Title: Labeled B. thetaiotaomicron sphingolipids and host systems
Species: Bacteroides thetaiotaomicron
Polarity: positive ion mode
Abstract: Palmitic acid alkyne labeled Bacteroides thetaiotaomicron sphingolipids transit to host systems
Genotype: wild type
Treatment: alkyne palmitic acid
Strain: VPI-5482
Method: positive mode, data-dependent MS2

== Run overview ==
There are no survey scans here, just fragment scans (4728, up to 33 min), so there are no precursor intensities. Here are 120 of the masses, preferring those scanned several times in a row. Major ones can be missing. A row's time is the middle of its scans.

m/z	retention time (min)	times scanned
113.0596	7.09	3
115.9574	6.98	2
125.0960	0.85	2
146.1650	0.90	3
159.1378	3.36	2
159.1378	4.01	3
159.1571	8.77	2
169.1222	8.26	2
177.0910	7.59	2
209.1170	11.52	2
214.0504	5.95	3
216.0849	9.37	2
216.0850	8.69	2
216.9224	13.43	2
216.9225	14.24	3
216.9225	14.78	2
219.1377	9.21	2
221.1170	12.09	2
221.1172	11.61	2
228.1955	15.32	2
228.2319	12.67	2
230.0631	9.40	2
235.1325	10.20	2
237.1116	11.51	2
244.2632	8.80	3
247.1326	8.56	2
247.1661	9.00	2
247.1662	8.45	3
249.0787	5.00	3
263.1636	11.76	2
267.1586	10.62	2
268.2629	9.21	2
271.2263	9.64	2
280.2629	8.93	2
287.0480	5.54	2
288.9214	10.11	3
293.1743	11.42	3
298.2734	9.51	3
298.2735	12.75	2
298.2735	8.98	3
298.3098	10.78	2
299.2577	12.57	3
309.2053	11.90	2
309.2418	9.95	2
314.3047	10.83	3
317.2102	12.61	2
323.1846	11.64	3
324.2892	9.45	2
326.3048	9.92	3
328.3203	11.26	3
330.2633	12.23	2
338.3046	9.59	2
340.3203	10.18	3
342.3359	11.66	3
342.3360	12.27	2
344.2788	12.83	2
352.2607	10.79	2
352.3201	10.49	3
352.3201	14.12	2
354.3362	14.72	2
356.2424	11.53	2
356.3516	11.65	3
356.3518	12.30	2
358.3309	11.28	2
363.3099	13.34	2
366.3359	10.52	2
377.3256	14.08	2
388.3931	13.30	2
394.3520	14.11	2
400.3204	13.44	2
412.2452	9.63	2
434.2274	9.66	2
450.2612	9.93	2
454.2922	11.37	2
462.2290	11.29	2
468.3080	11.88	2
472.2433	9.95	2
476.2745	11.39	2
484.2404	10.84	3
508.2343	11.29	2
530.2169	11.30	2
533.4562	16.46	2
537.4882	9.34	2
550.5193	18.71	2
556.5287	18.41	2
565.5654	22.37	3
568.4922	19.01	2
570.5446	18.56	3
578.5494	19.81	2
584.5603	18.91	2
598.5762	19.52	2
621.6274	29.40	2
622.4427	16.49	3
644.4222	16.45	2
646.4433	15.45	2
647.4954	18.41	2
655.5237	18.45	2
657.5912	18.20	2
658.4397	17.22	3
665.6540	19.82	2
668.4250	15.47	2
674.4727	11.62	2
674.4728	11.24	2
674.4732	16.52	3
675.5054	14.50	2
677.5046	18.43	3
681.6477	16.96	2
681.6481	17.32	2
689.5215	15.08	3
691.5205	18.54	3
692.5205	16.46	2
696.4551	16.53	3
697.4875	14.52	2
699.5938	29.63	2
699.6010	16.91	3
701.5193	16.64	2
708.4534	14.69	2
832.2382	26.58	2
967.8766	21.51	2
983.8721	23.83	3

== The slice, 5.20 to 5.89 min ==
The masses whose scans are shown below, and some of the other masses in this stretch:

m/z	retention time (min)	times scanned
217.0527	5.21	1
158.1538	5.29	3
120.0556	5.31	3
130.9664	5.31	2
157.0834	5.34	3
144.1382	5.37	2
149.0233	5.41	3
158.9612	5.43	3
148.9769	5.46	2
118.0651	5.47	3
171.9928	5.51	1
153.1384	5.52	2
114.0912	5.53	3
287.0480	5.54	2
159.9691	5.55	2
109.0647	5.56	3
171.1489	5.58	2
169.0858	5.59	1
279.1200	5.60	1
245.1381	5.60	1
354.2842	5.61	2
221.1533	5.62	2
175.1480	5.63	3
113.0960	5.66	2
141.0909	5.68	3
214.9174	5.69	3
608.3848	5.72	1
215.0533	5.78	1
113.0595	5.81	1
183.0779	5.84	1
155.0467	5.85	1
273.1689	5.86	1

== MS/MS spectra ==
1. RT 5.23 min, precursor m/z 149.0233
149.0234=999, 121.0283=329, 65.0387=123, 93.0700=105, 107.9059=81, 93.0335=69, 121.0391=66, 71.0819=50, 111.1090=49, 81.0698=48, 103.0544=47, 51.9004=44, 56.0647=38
The ion is C8H5O3+.

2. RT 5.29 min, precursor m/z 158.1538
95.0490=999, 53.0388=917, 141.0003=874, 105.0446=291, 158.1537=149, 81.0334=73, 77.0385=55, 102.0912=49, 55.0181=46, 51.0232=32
Ion formula probably C9H20NO+. Much of the strong signal is not assigned to this ion.

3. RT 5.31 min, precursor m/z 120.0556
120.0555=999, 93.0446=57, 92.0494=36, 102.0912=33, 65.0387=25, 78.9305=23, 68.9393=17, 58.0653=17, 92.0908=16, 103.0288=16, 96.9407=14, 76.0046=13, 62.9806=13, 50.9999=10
Ion C6H6N3+, likely [M+H]+ of C6H5N3; structure open.

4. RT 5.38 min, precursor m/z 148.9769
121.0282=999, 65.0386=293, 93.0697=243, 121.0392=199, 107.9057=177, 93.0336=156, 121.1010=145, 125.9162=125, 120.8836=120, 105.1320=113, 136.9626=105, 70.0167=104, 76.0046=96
Unknown.

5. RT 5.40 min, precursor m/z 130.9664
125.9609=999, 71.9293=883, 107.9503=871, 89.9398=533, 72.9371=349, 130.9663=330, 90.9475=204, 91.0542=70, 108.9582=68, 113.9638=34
Reads as inorganic or metal-containing ion. Estimated probability 0.80.

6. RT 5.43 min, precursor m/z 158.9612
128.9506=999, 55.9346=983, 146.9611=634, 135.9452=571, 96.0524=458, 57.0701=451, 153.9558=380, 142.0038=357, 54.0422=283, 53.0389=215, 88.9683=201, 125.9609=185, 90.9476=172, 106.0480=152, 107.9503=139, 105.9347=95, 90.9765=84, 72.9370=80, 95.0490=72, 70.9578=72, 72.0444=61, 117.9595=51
Reads as inorganic or metal-containing ion. Estimated probability 0.80.

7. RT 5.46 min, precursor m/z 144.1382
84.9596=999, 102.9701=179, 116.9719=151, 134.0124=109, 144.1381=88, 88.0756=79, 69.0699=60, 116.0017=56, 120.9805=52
Ion formula probably C8H18NO+. Much of the strong signal is not assigned to this ion.

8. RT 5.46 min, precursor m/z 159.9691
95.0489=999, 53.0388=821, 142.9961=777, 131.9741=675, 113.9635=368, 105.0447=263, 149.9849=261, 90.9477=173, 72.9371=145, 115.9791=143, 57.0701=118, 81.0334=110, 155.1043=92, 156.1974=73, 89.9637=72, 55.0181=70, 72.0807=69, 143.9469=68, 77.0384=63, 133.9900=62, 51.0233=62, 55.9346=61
Mass differences fit CO to 131.9741, CO2 to 115.9791, CH2O2 to 113.9635.

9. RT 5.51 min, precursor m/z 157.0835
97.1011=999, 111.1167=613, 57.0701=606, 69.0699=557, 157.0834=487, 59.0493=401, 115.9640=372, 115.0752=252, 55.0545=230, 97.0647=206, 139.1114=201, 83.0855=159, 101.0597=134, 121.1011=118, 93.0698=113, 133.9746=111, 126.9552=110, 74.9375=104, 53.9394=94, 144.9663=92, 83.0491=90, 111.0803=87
Ion formula probably C6H14NaO3+. This spectrum alone may not be enough to confirm it.

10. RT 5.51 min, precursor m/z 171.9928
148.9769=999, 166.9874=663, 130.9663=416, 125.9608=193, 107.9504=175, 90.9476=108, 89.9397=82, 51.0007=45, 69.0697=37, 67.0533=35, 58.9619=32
Reads as inorganic or metal-containing ion. Estimated probability 0.80.

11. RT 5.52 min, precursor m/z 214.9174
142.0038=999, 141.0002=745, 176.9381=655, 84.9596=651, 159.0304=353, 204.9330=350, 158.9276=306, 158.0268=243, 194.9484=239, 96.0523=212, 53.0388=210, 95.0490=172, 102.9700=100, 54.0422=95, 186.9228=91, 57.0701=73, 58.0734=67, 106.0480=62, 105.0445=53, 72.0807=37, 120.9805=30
Unknown.

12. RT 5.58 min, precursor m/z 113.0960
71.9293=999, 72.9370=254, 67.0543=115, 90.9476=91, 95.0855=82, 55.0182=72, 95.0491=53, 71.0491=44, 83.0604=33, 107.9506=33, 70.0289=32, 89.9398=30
Ion C7H13O+, likely [M+H]+ of C7H12O; structure open. Much of the strong signal is not assigned to this ion.

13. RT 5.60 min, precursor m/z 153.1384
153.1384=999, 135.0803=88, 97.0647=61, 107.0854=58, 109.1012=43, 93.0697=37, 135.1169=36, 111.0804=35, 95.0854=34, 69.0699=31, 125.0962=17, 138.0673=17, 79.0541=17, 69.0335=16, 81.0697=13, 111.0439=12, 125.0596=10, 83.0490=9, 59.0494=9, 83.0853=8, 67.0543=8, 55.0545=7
Ion formula probably C9H17N2+.

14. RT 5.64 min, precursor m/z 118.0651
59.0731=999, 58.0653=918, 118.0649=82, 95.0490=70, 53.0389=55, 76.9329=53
The ion is C8H8N+.

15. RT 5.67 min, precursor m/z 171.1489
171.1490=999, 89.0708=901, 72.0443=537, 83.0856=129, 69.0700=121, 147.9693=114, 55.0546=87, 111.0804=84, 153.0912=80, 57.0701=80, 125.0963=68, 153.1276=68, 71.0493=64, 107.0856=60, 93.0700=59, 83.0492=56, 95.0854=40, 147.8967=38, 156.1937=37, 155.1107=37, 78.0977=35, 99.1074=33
Tentatively 3-Cyclohexyl-1,1-dimethylurea, CN(C)C(=O)NC1CCCCC1 or a related isomer (C9H18N2O, [M+H]+). Estimated probability 0.55.
Peak formulas, by exact mass:
m/z 55.0546 C4H7+
m/z 57.0701 C4H9+
m/z 69.0700 C5H9+
m/z 71.0493 C4H7O+
m/z 72.0443 C3H6NO+ (loss of C6H13N)
m/z 83.0492 C5H7O+ (loss of C4H12N2)
m/z 83.0856 C6H11+ (loss of C3H8N2O)
m/z 89.0708 C3H9N2O+ (loss of C6H10)
m/z 93.0700 C7H9+
m/z 95.0854 C7H11+ (loss of C2H8N2O)
m/z 107.0856 C8H11+
m/z 111.0804 C7H11O+ (loss of C2H8N2)
m/z 125.0963 C8H13O+ (loss of CH6N2)
m/z 171.1490 C9H19N2O+ precursor
Chance of each structure for C9H18N2O [M+H]+:
3-Cyclohexyl-1,1-dimethylurea, CN(C)C(=O)NC1CCCCC1: 30%
other: 70%

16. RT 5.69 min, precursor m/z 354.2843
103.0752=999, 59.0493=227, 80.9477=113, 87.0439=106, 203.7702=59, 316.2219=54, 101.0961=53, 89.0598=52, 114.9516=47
Ion C17H40NO6+, likely [M+NH4]+ of C17H36O6; structure open. Estimated probability 0.92.
Peak formulas, by exact mass:
m/z 59.0493 C3H7O+
m/z 87.0439 C4H7O2+
m/z 89.0598 C4H9O2+
m/z 101.0961 C6H13O+
m/z 103.0752 C5H11O2+
Chance of each structure for C17H36O6 [M+NH4]+:
CCCCOCCOCCOCOCCOCCOCCCC: 38%
other: 62%

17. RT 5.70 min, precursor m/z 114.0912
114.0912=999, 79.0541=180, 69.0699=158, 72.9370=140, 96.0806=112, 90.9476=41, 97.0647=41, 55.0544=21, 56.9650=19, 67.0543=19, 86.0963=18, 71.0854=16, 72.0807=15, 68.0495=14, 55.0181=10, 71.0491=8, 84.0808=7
The ion is C6H12NO+. Estimated probability 1.00.
Peak formulas, by exact mass:
m/z 55.0181 C3H3O+ (loss of C3H9N)
m/z 55.0544 C4H7+ (loss of C2H5NO)
m/z 67.0543 C5H7+ (loss of CH5NO)
m/z 68.0495 C4H6N+ (loss of C2H6O)
m/z 69.0699 C5H9+ (loss of CH3NO)
m/z 71.0491 C4H7O+ (loss of C2H5N)
m/z 71.0854 C5H11+ (loss of HNCO)
m/z 72.0807 C4H10N+ (loss of C2H2O)
m/z 79.0541 C6H7+ (loss of H2O + NH3)
m/z 86.0963 C5H12N+ (loss of CO)
m/z 96.0806 C6H10N+ (loss of H2O)
m/z 97.0647 C6H9O+ (loss of NH3)
m/z 114.0912 C6H12NO+ precursor

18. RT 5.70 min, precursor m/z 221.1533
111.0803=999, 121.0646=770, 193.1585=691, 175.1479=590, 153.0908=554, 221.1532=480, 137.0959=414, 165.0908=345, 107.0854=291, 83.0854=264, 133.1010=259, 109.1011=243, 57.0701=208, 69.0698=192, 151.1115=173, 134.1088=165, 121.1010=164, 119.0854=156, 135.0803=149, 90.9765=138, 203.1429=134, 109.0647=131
The ion is C14H21O2+. Estimated probability 1.00.
Peak formulas, by exact mass:
m/z 57.0701 C4H9+
m/z 69.0698 C5H9+
m/z 83.0854 C6H11+
m/z 107.0854 C8H11+
m/z 109.0647 C7H9O+
m/z 109.1011 C8H13+
m/z 111.0803 C7H11O+
m/z 119.0854 C9H11+
m/z 121.0646 C8H9O+
m/z 121.1010 C9H13+
m/z 133.1010 C10H13+ (loss of C4H8O2)
m/z 134.1088 C10H14+•
m/z 135.0803 C9H11O+ (loss of C5H10O)
m/z 137.0959 C9H13O+ (loss of C5H8O)
m/z 151.1115 C10H15O+ (loss of C4H6O)
m/z 153.0908 C9H13O2+ (loss of C5H8)
m/z 165.0908 C10H13O2+ (loss of C4H8)
m/z 175.1479 C13H19+ (loss of CH2O2)
m/z 193.1585 C13H21O+ (loss of CO)
m/z 203.1429 C14H19O+ (loss of H2O)
m/z 221.1532 C14H21O2+ precursor

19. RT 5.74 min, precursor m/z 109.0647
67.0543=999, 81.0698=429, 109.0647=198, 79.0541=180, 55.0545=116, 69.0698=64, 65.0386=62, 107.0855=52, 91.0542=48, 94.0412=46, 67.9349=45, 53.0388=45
The ion is C7H9O+. Estimated probability 1.00.
Peak formulas, by exact mass:
m/z 53.0388 C4H5+ (loss of C3H4O)
m/z 55.0545 C4H7+ (loss of C3H2O)
m/z 65.0386 C5H5+ (loss of C2H4O)
m/z 67.0543 C5H7+ (loss of C2H2O)
m/z 79.0541 C6H7+ (loss of CH2O)
m/z 81.0698 C6H9+ (loss of CO)
m/z 91.0542 C7H7+ (loss of H2O)
m/z 109.0647 C7H9O+ precursor

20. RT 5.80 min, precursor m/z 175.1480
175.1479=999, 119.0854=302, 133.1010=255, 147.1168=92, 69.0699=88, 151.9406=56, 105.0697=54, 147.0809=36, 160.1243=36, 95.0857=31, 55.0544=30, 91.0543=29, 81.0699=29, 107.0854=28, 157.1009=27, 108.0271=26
The ion is C13H19+. Estimated probability 1.00.
Peak formulas, by exact mass:
m/z 55.0544 C4H7+
m/z 69.0699 C5H9+
m/z 81.0699 C6H9+ (loss of C7H10)
m/z 91.0543 C7H7+ (loss of C6H12)
m/z 95.0857 C7H11+ (loss of C6H8)
m/z 105.0697 C8H9+ (loss of C5H10)
m/z 107.0854 C8H11+ (loss of C5H8)
m/z 119.0854 C9H11+ (loss of C4H8)
m/z 133.1010 C10H13+ (loss of C3H6)
m/z 147.1168 C11H15+ (loss of C2H4)
m/z 160.1243 C12H16+•
m/z 175.1479 C13H19+ precursor

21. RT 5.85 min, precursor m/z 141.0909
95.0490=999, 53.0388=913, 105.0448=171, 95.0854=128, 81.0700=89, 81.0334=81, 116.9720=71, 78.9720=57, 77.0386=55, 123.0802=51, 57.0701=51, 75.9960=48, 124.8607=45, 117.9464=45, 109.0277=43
The ion is C8H13O2+. Estimated probability 1.00.
Peak formulas, by exact mass:
m/z 53.0388 C4H5+ (loss of C4H8O2)
m/z 57.0701 C4H9+ (loss of C4H4O2)
m/z 77.0386 C6H5+
m/z 81.0334 C5H5O+ (loss of C3H8O)
m/z 81.0700 C6H9+ (loss of C2H4O2)
m/z 95.0490 C6H7O+ (loss of C2H6O)
m/z 95.0854 C7H11+ (loss of CH2O2)
m/z 123.0802 C8H11O+ (loss of H2O)

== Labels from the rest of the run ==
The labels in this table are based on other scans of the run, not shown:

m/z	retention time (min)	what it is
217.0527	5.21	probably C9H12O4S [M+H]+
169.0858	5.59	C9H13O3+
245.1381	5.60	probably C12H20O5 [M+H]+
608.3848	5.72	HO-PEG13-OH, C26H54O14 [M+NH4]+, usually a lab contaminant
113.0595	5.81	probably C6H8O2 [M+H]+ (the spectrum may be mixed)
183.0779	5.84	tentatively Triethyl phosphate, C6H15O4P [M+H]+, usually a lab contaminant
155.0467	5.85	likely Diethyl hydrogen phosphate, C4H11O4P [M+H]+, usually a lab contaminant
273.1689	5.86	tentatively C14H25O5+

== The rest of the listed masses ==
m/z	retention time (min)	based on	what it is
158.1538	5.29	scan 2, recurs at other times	tentatively C9H20NO+ (the spectrum may be mixed) (perhaps background, or a peak's tail)
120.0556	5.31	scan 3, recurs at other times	probably C6H5N3 [M+H]+ (perhaps background, or a peak's tail)
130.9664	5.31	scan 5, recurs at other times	probably an inorganic or metal-containing ion (perhaps background, or a peak's tail)
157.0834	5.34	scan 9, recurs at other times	tentatively C6H14NaO3+ (perhaps background, or a peak's tail)
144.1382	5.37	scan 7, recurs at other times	tentatively C8H18NO+ (the spectrum may be mixed) (perhaps background, or a peak's tail)
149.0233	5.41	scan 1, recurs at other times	probably C8H5O3+ (perhaps background, or a peak's tail)
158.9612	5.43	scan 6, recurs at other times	probably an inorganic or metal-containing ion (perhaps background, or a peak's tail)
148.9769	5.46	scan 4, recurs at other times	unassigned (perhaps background, or a peak's tail)
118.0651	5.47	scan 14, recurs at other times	probably C8H8N+ (perhaps background, or a peak's tail)
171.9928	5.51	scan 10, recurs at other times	probably an inorganic or metal-containing ion (perhaps background, or a peak's tail)
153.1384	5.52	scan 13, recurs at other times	tentatively C9H17N2+ (perhaps background, or a peak's tail)
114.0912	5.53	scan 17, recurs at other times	C6H12NO+ (perhaps background, or a peak's tail)
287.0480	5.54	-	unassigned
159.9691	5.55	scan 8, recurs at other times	unassigned (perhaps background, or a peak's tail)
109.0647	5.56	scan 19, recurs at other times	C7H9O+ (perhaps background, or a peak's tail)
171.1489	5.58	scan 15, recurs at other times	tentatively 3-Cyclohexyl-1,1-dimethylurea or an isomer, C9H18N2O [M+H]+ (perhaps background, or a peak's tail)
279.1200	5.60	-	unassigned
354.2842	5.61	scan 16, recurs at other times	probably C17H36O6 [M+NH4]+ (perhaps background, or a peak's tail)
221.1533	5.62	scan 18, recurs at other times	C14H21O2+ (perhaps background, or a peak's tail)
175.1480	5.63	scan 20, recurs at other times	C13H19+ (perhaps background, or a peak's tail)
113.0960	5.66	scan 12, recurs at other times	probably C7H12O [M+H]+ (the spectrum may be mixed) (perhaps background, or a peak's tail)
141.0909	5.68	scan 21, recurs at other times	C8H13O2+ (perhaps background, or a peak's tail)
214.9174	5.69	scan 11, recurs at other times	unassigned (perhaps background, or a peak's tail)
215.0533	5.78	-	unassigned